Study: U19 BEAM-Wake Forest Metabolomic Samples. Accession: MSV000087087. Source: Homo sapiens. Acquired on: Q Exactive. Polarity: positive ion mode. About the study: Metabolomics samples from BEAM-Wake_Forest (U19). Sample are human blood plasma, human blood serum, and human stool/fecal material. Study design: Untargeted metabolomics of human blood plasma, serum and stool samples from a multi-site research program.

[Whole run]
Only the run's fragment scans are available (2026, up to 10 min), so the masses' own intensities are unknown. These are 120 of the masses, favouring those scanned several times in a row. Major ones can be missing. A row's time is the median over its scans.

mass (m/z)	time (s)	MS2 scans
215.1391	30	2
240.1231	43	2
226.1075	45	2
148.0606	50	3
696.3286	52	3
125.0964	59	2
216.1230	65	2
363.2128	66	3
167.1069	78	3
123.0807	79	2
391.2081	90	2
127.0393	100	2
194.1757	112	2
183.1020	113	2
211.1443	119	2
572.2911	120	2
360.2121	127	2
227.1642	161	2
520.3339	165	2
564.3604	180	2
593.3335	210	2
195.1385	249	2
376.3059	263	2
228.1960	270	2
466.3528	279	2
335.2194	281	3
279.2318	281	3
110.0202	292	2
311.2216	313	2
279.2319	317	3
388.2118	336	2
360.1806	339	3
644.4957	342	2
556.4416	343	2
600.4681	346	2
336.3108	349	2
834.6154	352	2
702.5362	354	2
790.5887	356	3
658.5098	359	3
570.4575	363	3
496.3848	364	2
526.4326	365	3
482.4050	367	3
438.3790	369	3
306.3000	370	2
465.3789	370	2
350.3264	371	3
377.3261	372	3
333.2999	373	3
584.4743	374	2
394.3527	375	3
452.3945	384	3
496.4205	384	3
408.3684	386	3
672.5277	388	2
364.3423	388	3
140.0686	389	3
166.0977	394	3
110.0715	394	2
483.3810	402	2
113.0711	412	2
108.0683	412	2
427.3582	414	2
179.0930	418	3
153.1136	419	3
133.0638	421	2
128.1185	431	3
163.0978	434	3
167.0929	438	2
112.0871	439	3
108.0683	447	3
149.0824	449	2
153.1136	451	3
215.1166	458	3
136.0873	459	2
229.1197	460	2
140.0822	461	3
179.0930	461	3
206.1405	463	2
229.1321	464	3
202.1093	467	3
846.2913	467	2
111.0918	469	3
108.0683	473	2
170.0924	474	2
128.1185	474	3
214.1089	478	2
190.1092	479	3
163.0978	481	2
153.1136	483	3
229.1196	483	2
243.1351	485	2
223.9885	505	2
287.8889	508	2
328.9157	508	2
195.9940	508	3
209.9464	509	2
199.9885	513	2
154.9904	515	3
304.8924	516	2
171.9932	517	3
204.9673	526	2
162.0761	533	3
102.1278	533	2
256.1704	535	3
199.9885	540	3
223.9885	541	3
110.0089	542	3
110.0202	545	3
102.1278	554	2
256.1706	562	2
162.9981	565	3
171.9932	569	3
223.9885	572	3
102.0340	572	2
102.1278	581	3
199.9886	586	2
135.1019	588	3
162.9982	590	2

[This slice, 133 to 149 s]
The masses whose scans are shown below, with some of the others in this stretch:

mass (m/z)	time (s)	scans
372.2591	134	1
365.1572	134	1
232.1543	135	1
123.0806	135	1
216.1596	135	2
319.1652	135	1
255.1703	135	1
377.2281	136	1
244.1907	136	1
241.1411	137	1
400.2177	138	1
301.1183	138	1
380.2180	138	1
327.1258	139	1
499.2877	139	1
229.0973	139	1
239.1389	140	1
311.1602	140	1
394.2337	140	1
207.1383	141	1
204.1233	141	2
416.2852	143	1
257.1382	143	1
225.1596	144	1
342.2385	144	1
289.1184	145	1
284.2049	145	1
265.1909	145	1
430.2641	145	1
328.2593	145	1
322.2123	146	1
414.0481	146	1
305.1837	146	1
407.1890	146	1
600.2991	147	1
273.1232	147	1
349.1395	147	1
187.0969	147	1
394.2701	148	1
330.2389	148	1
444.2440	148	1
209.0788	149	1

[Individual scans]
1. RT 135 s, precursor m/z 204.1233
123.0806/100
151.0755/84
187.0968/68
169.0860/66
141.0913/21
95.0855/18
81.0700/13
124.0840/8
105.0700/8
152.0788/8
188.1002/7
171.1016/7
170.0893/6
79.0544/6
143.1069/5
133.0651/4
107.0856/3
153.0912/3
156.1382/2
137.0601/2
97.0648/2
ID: Ion formula C9H18NO4+; adduct and structure open.
Annotated peaks:
  79.0544 C6H7+
  81.0700 C6H9+
  95.0855 C7H11+
  105.0700 C8H9+
  123.0806 C8H11O+
  141.0913 C8H13O2+ (loss of CH5NO2)
  143.1069 C8H15O2+ (loss of CH3NO2)
  151.0755 C9H11O2+ (loss of 2 H2O + NH3)
  169.0860 C9H13O3+ (loss of H2O + NH3)
  187.0968 C9H15O4+ (loss of NH3)

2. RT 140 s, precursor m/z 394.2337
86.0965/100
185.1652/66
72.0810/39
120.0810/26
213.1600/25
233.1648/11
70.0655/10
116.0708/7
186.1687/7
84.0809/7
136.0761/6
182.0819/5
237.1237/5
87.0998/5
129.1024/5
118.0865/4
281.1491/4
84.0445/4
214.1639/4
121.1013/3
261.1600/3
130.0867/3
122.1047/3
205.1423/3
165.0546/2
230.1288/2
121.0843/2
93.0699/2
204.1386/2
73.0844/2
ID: [M+H]+ of C20H31N3O5; a weak lead is Leu-Val-Tyr, CC(C)CC(N)C(=O)NC(C(=O)NC(Cc1ccc(O)cc1)C(=O)O)C(C)C or something close to it. Likely class: Polypeptides.
Annotated peaks:
  70.0655 C4H8N+
  72.0810 C4H10N+
  84.0809 C5H10N+
  86.0965 C5H12N+
  116.0708 C5H10NO2+
  120.0810 C8H10N+
  129.1024 C6H13N2O+
  136.0761 C8H10NO+
  182.0819 C9H12NO3+
  185.1652 C10H21N2O+
  213.1600 C11H21N2O2+
  233.1648 C14H21N2O+
  237.1237 C12H17N2O3+
Ranked candidates for C20H31N3O5 [M+H]+:
  Leu-Val-Tyr, CC(C)CC(N)C(=O)NC(C(=O)NC(Cc1ccc(O)cc1)C(=O)O)C(C)C (0.41)
  Ile-Val-Tyr, CCC(C)C(N)C(=O)NC(C(=O)NC(Cc1ccc(O)cc1)C(=O)O)C(C)C (0.12)
  something else (0.47)

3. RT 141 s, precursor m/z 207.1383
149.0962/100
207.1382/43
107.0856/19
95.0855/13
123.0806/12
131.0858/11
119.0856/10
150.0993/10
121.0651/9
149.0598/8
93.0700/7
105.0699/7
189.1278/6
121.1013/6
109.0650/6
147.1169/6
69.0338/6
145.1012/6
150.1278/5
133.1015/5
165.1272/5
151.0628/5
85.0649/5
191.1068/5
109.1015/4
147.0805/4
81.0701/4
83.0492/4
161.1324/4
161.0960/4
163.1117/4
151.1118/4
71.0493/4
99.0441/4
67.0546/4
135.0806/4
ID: Ion formula C13H19O2+; adduct and structure open.
Annotated peaks:
  69.0338 C4H5O+
  81.0701 C6H9+
  83.0492 C5H7O+
  85.0649 C5H9O+
  93.0700 C7H9+
  95.0855 C7H11+
  105.0699 C8H9+
  107.0856 C8H11+
  109.0650 C7H9O+ (loss of C6H10O)
  109.1015 C8H13+ (loss of C5H6O2)
  119.0856 C9H11+ (loss of C4H8O2)
  121.0651 C8H9O+ (loss of C5H10O)
  121.1013 C9H13+ (loss of C4H6O2)
  123.0806 C8H11O+ (loss of C5H8O)
  131.0858 C10H11+ (loss of C3H8O2)
  133.1015 C10H13+ (loss of C3H6O2)
  145.1012 C11H13+ (loss of C2H6O2)
  147.0805 C10H11O+ (loss of C3H8O)
  147.1169 C11H15+ (loss of C2H4O2)
  149.0598 C9H9O2+ (loss of C4H10)
  149.0962 C10H13O+ (loss of C3H6O)
  161.0960 C11H13O+ (loss of C2H6O)
  161.1324 C12H17+ (loss of CH2O2)
  165.1272 C11H17O+ (loss of C2H2O)
  189.1278 C13H17O+ (loss of H2O)
  191.1068 C12H15O2+ (loss of CH4)
  207.1382 C13H19O2+ precursor

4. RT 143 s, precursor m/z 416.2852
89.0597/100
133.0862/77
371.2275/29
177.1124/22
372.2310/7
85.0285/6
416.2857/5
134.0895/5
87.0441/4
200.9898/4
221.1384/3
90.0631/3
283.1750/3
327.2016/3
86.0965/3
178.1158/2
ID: C18H42NO9+; most likely C18H38O9 as [M+NH4]+. No structure assigned. Likely class: Organooxygen compounds.
Annotated peaks:
  85.0285 C4H5O2+
  87.0441 C4H7O2+
  89.0597 C4H9O2+
  133.0862 C6H13O3+
  177.1124 C8H17O4+
  371.2275 C16H35O9+ (loss of C2H7N)
  416.2857 C18H42NO9+ precursor
Ranked candidates for C18H38O9 [M+NH4]+:
  3,6,9,12,15,18,21,24-octaoxahexacosan-1-ol, CCOCCOCCOCCOCCOCCOCCOCCOCCO (0.41)
  something else (0.59)

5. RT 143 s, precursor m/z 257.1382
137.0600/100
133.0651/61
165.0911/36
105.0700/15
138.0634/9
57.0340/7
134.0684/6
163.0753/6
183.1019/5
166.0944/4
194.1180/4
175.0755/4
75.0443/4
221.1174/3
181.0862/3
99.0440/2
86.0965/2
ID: C13H21O5+; most likely C13H20O5 as [M+H]+. No structure assigned.
Annotated peaks:
  57.0340 C3H5O+
  105.0700 C8H9+
  133.0651 C9H9O+
  137.0600 C8H9O2+
  163.0753 C10H11O2+
  165.0911 C10H13O2+ (loss of C3H8O3)
  183.1019 C10H15O3+ (loss of C3H6O2)
Ranked candidates for C13H20O5 [M+H]+:
  2-[4-(3-Hydroxypropyl)-2-methoxyphenoxy]-1,3-propanediol, COc1cc(CCCO)ccc1OC(CO)CO (0.17)
  something else (0.83)

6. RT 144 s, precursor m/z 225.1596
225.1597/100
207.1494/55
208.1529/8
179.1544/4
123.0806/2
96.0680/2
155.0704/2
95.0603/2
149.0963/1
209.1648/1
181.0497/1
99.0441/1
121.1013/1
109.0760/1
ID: C12H21N2O2+; most likely C12H20N2O2 as [M+H]+. No structure assigned.
Annotated peaks:
  179.1544 C11H19N2+ (loss of CH2O2)
  207.1494 C12H19N2O+ (loss of H2O)
  225.1597 C12H21N2O2+ precursor
Ranked candidates for C12H20N2O2 [M+H]+:
  8-(1-methylimidazol-2-yl)octanoic acid, Cn1ccnc1CCCCCCCC(=O)O (0.15)
  something else (0.85)

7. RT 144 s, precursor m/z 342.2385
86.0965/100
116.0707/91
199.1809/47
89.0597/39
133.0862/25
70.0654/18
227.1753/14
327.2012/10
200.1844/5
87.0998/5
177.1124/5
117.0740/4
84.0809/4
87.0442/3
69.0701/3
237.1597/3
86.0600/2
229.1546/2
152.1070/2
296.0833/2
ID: [M+H]+ of C17H31N3O4; a weak lead is Ile-Ile-Pro, CCC(C)C(N)C(=O)NC(C(=O)N1CCCC1C(=O)O)C(C)CC or something close to it. Likely class: Carboxylic acids and derivatives.
Annotated peaks:
  70.0654 C4H8N+
  86.0965 C5H12N+
  116.0707 C5H10NO2+
  199.1809 C11H23N2O+
  227.1753 C12H23N2O2+
Ranked candidates for C17H31N3O4 [M+H]+:
  Ile-Ile-Pro, CCC(C)C(N)C(=O)NC(C(=O)N1CCCC1C(=O)O)C(C)CC (0.25)
  Ile-Leu-Pro, CCC(C)C(N)C(=O)NC(CC(C)C)C(=O)N1CCCC1C(=O)O (0.08)
  Leu-Ile-Pro, CCC(C)C(NC(=O)C(N)CC(C)C)C(=O)N1CCCC1C(=O)O (0.05)
  Leu-Leu-Pro, CC(C)CC(N)C(=O)NC(CC(C)C)C(=O)N1CCCC1C(=O)O (0.05)
  something else (0.57)

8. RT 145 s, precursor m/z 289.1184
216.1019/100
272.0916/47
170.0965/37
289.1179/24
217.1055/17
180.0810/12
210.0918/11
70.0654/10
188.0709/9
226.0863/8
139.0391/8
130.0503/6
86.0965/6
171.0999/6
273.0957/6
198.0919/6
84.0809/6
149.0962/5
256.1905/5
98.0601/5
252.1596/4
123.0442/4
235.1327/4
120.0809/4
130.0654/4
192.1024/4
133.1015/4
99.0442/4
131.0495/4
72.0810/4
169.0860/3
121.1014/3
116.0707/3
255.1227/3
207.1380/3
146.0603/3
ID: C15H17N2O4+; most likely C15H16N2O4 as [M+H]+. No structure assigned.
Annotated peaks:
  70.0654 C4H8N+
  84.0809 C5H10N+
  86.0965 C5H12N+
  98.0601 C5H8NO+
  120.0809 C8H10N+
  123.0442 C7H7O2+
  130.0503 C5H8NO3+
  130.0654 C9H8N+
  139.0391 C7H7O3+
  149.0962 C10H13O+
  170.0965 C12H12N+
  180.0810 C13H10N+
  188.0709 C11H10NO2+
  198.0919 C13H12NO+ (loss of C2H5NO3)
  210.0918 C14H12NO+ (loss of CH5NO3)
  216.1019 C13H14NO2+ (loss of C2H3NO2)
  226.0863 C14H12NO2+ (loss of CH5NO2)
  272.0916 C15H14NO4+ (loss of NH3)
  289.1179 C15H17N2O4+ precursor
Ranked candidates for C15H16N2O4 [M+H]+:
  O=C(O)CCC1NC(C(=O)O)Cc2c1[nH]c1ccccc21 (0.38)
  something else (0.62)

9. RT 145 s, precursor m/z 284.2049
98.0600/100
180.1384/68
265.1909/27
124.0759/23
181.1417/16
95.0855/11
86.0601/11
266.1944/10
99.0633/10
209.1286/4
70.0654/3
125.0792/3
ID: Tentative composition C15H27N2O3+. The selected precursor is its M+1 isotope peak.

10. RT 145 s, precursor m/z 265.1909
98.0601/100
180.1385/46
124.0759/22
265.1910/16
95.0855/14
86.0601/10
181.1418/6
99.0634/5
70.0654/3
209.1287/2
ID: Ion formula C15H25N2O2+; adduct and structure open.
Annotated peaks:
  86.0601 C4H8NO+
  95.0855 C7H11+
  98.0601 C5H8NO+
  124.0759 C7H10NO+
  180.1385 C11H18NO+ (loss of C4H7NO)
  265.1910 C15H25N2O2+ precursor

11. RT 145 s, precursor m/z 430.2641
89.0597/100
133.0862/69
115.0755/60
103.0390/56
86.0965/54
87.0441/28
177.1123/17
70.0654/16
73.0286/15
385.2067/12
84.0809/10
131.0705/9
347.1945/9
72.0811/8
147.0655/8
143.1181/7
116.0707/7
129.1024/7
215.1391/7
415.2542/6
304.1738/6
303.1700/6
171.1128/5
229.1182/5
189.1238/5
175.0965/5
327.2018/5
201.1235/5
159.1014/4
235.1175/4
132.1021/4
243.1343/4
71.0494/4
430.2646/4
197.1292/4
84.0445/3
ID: Ion formula C18H40NO10+; adduct and structure open.
Annotated peaks:
  73.0286 C3H5O2+
  87.0441 C4H7O2+
  89.0597 C4H9O2+
  103.0390 C4H7O3+
  115.0755 C6H11O2+
  131.0705 C6H11O3+
  133.0862 C6H13O3+
  147.0655 C6H11O4+
  159.1014 C8H15O3+
  175.0965 C8H15O4+
  177.1123 C8H17O4+
  235.1175 C10H19O6+
  327.2018 C14H31O8+
  385.2067 C16H33O10+ (loss of C2H7N)
  430.2646 C18H40NO10+ precursor

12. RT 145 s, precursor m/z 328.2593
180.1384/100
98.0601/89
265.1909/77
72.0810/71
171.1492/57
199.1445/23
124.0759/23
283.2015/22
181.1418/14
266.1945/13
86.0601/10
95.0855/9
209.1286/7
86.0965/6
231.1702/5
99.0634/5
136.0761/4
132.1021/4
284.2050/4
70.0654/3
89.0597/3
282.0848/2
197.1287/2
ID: Precursor loses C2H7N to 283.2015. Ranked ion formulas (unconfirmed): C17H34N3O3+ 0.53. Top candidate: [M+H]+ of C17H33N3O3. If C17H34N3O3+: fragment formulas: 283.2015 C15H27N2O3+, 265.1909 C15H25N2O2+, 231.1702 C11H23N2O3+, 199.1445 C10H19N2O2+, 180.1384 C11H18NO+, 171.1492 C9H19N2O+, 124.0759 C7H10NO+, 98.0601 C5H8NO+, 95.0855 C7H11+, 86.0965 C5H12N+, 86.0601 C4H8NO+, 72.0810 C4H10N+. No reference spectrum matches.

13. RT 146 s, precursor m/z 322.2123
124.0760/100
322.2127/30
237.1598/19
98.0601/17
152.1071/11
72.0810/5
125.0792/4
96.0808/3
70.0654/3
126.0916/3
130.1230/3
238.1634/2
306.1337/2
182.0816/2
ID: Ranked ion formulas (unconfirmed): C17H28N3O3+ 0.65. If C17H28N3O3+: fragments: 237.1598 C13H21N2O2+, 152.1071 C9H14NO+, 124.0760 C7H10NO+, 98.0601 C5H8NO+, 72.0810 C4H10N+. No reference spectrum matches.

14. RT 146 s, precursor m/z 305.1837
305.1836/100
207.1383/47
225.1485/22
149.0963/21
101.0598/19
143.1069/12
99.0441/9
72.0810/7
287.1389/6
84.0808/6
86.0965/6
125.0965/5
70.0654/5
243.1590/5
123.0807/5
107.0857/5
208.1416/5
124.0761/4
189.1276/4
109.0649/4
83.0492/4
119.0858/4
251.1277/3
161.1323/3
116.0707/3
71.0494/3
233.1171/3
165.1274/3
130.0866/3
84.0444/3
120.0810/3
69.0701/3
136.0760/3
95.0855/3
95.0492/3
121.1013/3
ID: C15H26N2NaO3+; most likely C15H26N2O3 as [M+Na]+. No structure assigned. Another ion of the same compound would help confirm this.
Annotated peaks:
  69.0701 C5H9+
  70.0654 C4H8N+
  71.0494 C4H7O+
  72.0810 C4H10N+
  83.0492 C5H7O+
  84.0444 C4H6NO+
  84.0808 C5H10N+
  86.0965 C5H12N+
  95.0492 C6H7O+
  95.0855 C7H11+
  99.0441 C5H7O2+
  101.0598 C5H9O2+
  107.0857 C8H11+
  109.0649 C7H9O+
  116.0707 C5H10NO2+
  119.0858 C9H11+
  120.0810 C8H10N+
  121.1013 C9H13+
  123.0807 C8H11O+
  124.0761 C7H10NO+
  125.0965 C8H13O+
  130.0866 C6H12NO2+
  136.0760 C8H10NO+
  143.1069 C8H15O2+
  149.0963 C10H13O+
  161.1323 C12H17+
  165.1274 C11H17O+
  189.1276 C13H17O+
  207.1383 C13H19O2+ (loss of C2H7N2NaO)
  225.1485 C13H21O3+ (loss of C2H5N2Na)
  243.1590 C14H22NNaO+•
  305.1836 C15H26N2NaO3+ precursor

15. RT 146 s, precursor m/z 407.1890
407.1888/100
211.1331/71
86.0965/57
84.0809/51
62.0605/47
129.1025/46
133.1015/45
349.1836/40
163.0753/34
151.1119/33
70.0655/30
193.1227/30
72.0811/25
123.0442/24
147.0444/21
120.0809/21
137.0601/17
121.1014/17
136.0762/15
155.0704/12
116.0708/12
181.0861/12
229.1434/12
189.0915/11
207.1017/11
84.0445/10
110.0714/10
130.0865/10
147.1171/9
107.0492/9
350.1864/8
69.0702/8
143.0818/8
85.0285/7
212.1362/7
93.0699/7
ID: Small ions: 155.0704 C8H11O3+, 151.1119 C10H15O+, 147.1171 C11H15+, 143.0818 C6H11N2O2+, 137.0601 C8H9O2+, 136.0762 C8H10NO+, 133.1015 C10H13+, 130.0865 C6H12NO2+, 129.1025 C6H13N2O+, 123.0442 C7H7O2+, 121.1014 C9H13+, 120.0809 C8H10N+, 116.0708 C5H10NO2+, 110.0714 C5H8N3+, 107.0492 C7H7O+, 93.0699 C7H9+, 86.0965 C5H12N+, 85.0285 C4H5O2+, 84.0809 C5H10N+, 84.0445 C4H6NO+, 72.0811 C4H10N+, 70.0655 C4H8N+, 69.0702 C5H9+, 62.0605 C2H8NO+. Often a marker: 136.0762 (tyrosine immonium), 120.0809 (phenylalanine immonium), 86.0965 (leucine or isoleucine immonium); isomers are possible. Ranked ion formulas (unconfirmed): C14H27N6O8+ 0.16. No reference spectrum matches.

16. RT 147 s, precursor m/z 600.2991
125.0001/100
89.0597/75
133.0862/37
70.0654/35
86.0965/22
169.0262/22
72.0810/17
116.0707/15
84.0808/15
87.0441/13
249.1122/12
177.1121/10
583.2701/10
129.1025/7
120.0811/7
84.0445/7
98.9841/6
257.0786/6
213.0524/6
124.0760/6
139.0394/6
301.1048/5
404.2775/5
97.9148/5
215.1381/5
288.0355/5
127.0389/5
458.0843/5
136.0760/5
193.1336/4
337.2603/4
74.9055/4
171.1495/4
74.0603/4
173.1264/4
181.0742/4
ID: Small ions: 139.0394 C7H7O3+, 133.0862 C6H13O3+, 129.1025 C6H13N2O+, 124.0760 C7H10NO+, 120.0811 C8H10N+, 116.0707 C5H10NO2+, 89.0597 C4H9O2+, 87.0441 C4H7O2+, 86.0965 C5H12N+, 84.0808 C5H10N+, 84.0445 C4H6NO+, 72.0810 C4H10N+, 70.0654 C4H8N+. Often a marker: 133.0862 (polyethylene glycol unit), 89.0597 (polyethylene glycol unit), 86.0965 (leucine or isoleucine immonium); isomers are possible. Ranked ion formulas (unconfirmed): C27H47NNaO12+ 0.48. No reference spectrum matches.

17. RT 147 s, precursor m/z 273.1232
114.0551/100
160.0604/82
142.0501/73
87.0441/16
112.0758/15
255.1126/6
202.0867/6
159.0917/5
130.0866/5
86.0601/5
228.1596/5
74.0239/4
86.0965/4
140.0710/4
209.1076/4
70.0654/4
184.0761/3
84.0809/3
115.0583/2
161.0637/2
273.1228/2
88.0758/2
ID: Tentative composition C15H17N2O3+. The call may need more than this one scan.
Annotated peaks:
  74.0239 C2H4NO2+
  86.0601 C4H8NO+
  87.0441 C4H7O2+
  112.0758 C6H10NO+
  114.0551 C5H8NO2+
  130.0866 C6H12NO2+
  142.0501 C6H8NO3+
  159.0917 C10H11N2+
  202.0867 C12H12NO2+ (loss of C3H5NO)
  255.1126 C15H15N2O2+ (loss of H2O)
  273.1228 C15H17N2O3+ precursor

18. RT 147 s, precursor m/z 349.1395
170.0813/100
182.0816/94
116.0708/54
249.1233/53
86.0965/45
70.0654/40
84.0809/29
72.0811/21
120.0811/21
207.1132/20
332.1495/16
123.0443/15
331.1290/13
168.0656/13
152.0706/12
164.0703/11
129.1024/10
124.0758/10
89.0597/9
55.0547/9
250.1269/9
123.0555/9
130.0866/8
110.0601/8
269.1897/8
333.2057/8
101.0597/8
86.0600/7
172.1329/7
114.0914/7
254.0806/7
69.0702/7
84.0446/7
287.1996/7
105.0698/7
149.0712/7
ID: C17H21N2O6+; most likely C17H20N2O6 as [M+H]+. No structure assigned.
Annotated peaks:
  55.0547 C4H7+
  69.0702 C5H9+
  70.0654 C4H8N+
  72.0811 C4H10N+
  84.0446 C4H6NO+
  84.0809 C5H10N+
  86.0600 C4H8NO+
  86.0965 C5H12N+
  89.0597 C4H9O2+
  101.0597 C5H9O2+
  105.0698 C8H9+
  110.0601 C6H8NO+
  114.0914 C6H12NO+
  116.0708 C5H10NO2+
  120.0811 C8H10N+
  123.0443 C7H7O2+
  123.0555 C6H7N2O+
  124.0758 C7H10NO+
  129.1024 C6H13N2O+
  130.0866 C6H12NO2+
  149.0712 C8H9N2O+
  152.0706 C8H10NO2+
  164.0703 C9H10NO2+
  168.0656 C8H10NO3+
  170.0813 C8H12NO3+
  182.0816 C9H12NO3+
  207.1132 C11H15N2O2+
  249.1233 C13H17N2O3+
  254.0806 C15H12NO3+
  331.1290 C17H19N2O5+ (loss of H2O)
Ranked candidates for C17H20N2O6 [M+H]+:
  COC(=O)c1ccccc1NC(=O)CCC(=O)N1CCCC1C(=O)O (in silico) (0.11)
  something else (0.89)

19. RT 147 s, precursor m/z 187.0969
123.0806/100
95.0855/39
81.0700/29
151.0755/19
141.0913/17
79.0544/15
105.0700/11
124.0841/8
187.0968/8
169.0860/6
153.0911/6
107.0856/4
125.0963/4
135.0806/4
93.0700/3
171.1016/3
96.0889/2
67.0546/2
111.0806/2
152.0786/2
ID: Ion formula C9H15O4+; adduct and structure open.
Annotated peaks:
  79.0544 C6H7+
  81.0700 C6H9+
  95.0855 C7H11+ (loss of C2H4O4)
  105.0700 C8H9+
  107.0856 C8H11+ (loss of CH4O4)
  123.0806 C8H11O+ (loss of CH2O2 + H2O)
  141.0913 C8H13O2+ (loss of CH2O2)
  151.0755 C9H11O2+ (loss of 2 H2O)
  169.0860 C9H13O3+ (loss of H2O)
  187.0968 C9H15O4+ precursor

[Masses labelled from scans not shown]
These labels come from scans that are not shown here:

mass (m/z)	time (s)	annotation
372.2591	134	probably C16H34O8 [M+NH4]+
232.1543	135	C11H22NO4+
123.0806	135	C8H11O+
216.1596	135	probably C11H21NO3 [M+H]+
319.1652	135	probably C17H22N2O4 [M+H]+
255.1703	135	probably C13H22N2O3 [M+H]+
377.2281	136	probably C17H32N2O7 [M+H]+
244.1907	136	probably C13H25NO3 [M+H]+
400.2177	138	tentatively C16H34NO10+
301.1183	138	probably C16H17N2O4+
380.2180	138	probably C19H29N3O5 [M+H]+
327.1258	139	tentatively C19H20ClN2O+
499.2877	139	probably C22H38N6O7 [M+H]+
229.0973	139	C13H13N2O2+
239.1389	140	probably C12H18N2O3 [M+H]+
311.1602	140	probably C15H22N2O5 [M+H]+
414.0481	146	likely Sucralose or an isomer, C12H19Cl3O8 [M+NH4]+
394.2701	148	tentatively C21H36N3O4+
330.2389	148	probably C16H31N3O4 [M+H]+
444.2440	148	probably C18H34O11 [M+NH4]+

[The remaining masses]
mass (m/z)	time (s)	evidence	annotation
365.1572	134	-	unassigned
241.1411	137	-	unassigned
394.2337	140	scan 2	tentatively Leu-Val-Tyr or an isomer, C20H31N3O5 [M+H]+
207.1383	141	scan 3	C13H19O2+
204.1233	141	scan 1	C9H18NO4+
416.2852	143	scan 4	probably C18H38O9 [M+NH4]+
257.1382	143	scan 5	probably C13H20O5 [M+H]+
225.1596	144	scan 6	probably C12H20N2O2 [M+H]+
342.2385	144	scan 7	tentatively Ile-Ile-Pro or an isomer, C17H31N3O4 [M+H]+
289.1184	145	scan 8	probably C15H16N2O4 [M+H]+
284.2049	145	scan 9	perhaps an isotope peak of C15H27N2O3+
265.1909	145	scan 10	C15H25N2O2+
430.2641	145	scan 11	C18H40NO10+
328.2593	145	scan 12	unassigned
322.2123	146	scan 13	unassigned
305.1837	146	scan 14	probably C15H26N2O3 [M+Na]+
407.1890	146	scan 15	unassigned
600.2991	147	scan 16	unassigned
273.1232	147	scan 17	tentatively C15H17N2O3+
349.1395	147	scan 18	probably C17H20N2O6 [M+H]+
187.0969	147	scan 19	C9H15O4+
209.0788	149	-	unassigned